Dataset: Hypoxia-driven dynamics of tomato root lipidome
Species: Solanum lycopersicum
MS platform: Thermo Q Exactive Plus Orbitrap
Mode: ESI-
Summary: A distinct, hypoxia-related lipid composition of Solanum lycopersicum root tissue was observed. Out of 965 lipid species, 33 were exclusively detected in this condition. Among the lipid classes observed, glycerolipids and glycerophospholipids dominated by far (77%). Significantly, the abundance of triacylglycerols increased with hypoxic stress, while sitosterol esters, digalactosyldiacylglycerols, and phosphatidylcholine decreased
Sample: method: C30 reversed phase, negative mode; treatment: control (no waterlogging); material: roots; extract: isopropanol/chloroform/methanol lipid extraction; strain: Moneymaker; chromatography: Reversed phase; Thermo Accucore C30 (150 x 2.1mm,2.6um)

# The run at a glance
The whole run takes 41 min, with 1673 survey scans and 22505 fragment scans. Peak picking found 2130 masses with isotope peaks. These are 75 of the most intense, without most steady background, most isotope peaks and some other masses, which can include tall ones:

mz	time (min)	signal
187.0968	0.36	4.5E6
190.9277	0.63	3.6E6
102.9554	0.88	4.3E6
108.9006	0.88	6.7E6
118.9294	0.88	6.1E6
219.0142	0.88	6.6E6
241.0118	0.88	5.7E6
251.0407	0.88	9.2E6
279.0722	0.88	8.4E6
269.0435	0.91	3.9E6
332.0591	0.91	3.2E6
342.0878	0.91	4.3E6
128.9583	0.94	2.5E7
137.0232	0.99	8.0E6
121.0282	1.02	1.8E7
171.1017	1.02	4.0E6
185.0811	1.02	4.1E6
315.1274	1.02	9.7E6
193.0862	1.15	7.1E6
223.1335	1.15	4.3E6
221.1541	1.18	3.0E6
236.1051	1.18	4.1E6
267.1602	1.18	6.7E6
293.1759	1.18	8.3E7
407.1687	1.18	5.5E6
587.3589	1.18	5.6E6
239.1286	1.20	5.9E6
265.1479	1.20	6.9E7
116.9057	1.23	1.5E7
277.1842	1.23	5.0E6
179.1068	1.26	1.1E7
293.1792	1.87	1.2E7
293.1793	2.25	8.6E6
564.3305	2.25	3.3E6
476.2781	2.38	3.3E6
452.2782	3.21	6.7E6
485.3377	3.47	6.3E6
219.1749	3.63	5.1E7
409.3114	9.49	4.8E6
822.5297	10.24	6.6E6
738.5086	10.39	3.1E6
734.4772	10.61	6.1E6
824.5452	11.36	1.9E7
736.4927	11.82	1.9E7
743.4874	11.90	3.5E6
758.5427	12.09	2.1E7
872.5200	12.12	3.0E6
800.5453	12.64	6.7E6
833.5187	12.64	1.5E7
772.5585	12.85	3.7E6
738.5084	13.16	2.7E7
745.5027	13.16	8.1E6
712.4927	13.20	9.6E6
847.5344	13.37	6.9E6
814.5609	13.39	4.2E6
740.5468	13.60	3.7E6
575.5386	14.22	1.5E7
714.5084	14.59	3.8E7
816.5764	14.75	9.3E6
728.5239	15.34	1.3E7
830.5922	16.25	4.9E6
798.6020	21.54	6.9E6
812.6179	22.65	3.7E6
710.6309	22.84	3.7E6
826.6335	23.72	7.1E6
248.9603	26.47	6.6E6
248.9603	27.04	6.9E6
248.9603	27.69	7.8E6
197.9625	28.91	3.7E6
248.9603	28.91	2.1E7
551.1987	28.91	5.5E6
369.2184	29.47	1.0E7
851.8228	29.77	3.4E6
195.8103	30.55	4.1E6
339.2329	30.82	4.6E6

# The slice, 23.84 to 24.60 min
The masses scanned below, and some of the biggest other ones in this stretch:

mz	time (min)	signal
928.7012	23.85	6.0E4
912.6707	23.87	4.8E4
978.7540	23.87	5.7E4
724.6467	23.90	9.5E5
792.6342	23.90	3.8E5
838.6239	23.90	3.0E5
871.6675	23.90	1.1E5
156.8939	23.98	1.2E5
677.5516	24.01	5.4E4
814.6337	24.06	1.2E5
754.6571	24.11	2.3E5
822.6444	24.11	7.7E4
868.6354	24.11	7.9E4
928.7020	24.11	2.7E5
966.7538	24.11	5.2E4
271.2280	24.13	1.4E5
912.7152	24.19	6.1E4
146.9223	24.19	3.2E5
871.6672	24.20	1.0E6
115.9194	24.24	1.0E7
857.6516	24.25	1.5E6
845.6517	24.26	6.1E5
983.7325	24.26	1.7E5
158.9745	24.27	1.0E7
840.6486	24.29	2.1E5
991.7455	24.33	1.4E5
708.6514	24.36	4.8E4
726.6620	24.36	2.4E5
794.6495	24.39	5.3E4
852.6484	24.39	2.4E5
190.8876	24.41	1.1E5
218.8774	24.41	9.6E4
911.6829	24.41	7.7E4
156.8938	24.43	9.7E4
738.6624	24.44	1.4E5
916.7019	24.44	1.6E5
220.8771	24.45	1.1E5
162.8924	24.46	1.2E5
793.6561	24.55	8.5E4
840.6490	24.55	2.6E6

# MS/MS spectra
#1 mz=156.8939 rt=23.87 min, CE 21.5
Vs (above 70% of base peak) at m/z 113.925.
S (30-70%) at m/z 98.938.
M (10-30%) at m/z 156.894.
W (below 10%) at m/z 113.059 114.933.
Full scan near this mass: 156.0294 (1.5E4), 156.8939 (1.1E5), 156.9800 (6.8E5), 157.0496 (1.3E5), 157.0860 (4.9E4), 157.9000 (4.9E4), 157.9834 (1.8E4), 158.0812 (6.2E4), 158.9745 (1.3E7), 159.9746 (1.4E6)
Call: Reads as inorganic or metal-containing ion. The spectrum may be mixed.

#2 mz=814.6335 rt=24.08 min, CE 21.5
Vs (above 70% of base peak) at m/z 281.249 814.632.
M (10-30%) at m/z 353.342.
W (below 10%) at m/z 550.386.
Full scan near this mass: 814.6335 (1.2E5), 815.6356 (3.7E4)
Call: Ion C46H89NO8P-, likely [M-H]- of C46H90NO8P; structure open.
Peak formulas, by exact mass: 814.632 = C46H89NO8P- (precursor) | 550.386 = C28H57NO7P- | 353.342 = C23H45O2- | 281.249 = C18H33O2-

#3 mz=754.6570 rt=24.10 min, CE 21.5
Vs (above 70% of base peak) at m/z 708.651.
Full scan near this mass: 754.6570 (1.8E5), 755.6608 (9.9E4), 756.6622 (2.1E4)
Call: Composition C45H88NO7-; not identified further.
Peak formulas, by exact mass: 708.651 = C44H86NO5- (CH2O2 lost)

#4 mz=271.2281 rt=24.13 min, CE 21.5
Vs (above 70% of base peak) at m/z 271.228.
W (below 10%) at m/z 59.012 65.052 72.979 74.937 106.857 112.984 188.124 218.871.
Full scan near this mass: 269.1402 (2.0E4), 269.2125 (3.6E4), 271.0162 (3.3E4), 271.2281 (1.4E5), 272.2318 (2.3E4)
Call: Best ion formula, uncertain: C16H31O3-.

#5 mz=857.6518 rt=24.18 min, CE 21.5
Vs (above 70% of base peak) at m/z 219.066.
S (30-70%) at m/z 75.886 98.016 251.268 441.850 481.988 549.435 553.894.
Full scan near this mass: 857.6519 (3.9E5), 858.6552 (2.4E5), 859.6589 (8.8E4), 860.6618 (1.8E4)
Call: Best ion formula, uncertain: C52H89O9-. This scan alone may not settle the call. Some main peaks are unassigned, so the spectrum may be mixed.

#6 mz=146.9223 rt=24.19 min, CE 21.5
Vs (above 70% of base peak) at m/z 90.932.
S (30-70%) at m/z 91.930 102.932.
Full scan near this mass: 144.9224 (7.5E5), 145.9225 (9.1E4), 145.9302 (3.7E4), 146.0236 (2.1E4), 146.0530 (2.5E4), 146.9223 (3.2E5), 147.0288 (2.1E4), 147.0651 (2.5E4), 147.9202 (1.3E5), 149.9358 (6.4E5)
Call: Reads as inorganic or metal-containing ion. This scan alone may not settle the call.

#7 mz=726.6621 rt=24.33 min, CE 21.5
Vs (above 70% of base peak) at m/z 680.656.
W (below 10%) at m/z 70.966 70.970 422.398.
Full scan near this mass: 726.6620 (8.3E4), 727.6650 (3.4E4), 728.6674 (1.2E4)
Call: Composition C44H88NO6-; not identified further. Likely class: Sphingolipids.
Peak formulas, by exact mass: 680.656 = C43H86NO4- (CH2O2 lost)

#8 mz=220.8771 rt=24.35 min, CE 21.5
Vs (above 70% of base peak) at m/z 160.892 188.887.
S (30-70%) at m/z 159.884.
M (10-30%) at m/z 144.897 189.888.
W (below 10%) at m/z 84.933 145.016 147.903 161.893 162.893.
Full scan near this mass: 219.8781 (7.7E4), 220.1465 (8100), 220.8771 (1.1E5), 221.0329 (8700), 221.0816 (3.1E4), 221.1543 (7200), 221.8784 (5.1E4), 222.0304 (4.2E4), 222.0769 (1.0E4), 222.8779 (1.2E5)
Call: Reads as inorganic or metal-containing ion.

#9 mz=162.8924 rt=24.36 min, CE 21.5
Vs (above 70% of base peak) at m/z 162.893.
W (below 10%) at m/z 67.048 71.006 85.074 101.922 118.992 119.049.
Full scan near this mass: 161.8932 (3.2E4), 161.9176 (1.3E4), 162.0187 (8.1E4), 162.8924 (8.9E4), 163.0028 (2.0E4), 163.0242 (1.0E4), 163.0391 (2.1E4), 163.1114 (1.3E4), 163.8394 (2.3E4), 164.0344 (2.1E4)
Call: Reads as inorganic or metal-containing ion. This scan alone may not settle the call.

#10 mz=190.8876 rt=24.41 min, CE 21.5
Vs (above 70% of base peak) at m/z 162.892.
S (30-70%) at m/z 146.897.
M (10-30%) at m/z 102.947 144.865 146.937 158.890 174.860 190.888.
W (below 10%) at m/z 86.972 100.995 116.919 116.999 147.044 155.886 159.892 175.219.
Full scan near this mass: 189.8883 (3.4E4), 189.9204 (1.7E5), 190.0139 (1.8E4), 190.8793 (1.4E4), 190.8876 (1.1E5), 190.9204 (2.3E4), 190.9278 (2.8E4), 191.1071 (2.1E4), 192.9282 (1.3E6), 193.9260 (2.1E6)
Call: Reads as inorganic or metal-containing ion. The spectrum may be mixed.

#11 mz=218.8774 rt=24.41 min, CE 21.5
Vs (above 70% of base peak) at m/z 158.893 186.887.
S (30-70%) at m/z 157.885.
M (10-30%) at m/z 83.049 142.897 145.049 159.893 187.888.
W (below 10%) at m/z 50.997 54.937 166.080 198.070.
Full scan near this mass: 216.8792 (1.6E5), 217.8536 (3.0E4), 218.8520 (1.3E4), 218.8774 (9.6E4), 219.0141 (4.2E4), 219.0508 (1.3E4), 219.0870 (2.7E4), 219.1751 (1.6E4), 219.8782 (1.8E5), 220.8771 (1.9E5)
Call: Reads as inorganic or metal-containing ion. The spectrum may be mixed.

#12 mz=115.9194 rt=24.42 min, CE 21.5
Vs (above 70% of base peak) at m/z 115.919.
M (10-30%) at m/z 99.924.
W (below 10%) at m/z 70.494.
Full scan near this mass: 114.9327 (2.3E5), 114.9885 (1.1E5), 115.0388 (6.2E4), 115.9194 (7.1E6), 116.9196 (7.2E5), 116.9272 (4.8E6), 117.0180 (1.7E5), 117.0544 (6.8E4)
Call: Reads as inorganic or metal-containing ion. This scan alone may not settle the call.

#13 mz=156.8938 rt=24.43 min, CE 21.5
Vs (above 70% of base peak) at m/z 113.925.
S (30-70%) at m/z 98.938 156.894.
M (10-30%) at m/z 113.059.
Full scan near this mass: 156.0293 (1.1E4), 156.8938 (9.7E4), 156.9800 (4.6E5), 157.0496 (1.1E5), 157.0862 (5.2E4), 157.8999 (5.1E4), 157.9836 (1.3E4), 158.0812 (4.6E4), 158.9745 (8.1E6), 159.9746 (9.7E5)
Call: Reads as inorganic or metal-containing ion. The spectrum may be mixed.

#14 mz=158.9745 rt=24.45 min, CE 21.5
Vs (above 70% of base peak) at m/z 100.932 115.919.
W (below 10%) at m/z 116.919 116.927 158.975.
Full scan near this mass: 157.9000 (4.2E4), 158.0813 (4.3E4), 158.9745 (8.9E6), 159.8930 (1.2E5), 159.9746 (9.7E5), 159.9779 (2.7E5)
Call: Reads as inorganic or metal-containing ion.

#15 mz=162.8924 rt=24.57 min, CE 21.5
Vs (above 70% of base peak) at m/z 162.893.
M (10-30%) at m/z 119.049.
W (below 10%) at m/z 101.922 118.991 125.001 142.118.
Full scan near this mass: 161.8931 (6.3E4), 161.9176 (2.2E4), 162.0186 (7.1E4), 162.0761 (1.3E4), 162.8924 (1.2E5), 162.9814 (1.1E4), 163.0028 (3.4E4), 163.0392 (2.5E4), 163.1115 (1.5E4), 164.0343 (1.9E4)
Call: Reads as inorganic or metal-containing ion. This scan alone may not settle the call.

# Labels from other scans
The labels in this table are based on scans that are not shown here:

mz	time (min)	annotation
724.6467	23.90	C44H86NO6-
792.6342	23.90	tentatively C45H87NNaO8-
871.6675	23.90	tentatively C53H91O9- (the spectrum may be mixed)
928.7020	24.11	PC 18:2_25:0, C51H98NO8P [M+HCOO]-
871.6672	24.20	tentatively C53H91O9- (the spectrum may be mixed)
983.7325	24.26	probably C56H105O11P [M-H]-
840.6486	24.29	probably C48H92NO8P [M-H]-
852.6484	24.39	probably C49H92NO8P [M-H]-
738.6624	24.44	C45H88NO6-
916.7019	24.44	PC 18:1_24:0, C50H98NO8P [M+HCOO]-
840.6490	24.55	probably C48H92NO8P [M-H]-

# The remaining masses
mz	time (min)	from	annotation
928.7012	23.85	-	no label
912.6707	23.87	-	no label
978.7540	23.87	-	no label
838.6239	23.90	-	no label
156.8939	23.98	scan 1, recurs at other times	probably an inorganic or metal-containing ion (perhaps background, or a peak's tail)
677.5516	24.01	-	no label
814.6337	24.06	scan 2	probably C46H90NO8P [M-H]-
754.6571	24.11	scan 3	C45H88NO7-
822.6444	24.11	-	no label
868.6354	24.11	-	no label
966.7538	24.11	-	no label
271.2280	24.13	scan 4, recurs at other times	tentatively C16H31O3- (perhaps background, or a peak's tail)
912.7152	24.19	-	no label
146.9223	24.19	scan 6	probably an inorganic or metal-containing ion
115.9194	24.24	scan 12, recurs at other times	probably an inorganic or metal-containing ion (perhaps background, or a peak's tail)
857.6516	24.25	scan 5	tentatively C52H89O9- (the spectrum may be mixed)
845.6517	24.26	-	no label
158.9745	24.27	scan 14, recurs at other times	probably an inorganic or metal-containing ion (perhaps background, or a peak's tail)
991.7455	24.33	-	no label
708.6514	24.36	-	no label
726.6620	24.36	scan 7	C44H88NO6-
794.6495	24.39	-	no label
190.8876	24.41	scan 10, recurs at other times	probably an inorganic or metal-containing ion (perhaps background, or a peak's tail)
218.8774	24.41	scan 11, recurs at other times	probably an inorganic or metal-containing ion (perhaps background, or a peak's tail)
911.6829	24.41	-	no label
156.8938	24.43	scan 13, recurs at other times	probably an inorganic or metal-containing ion (perhaps background, or a peak's tail)
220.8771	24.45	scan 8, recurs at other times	probably an inorganic or metal-containing ion (perhaps background, or a peak's tail)
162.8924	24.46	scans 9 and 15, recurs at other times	probably an inorganic or metal-containing ion (perhaps background, or a peak's tail)
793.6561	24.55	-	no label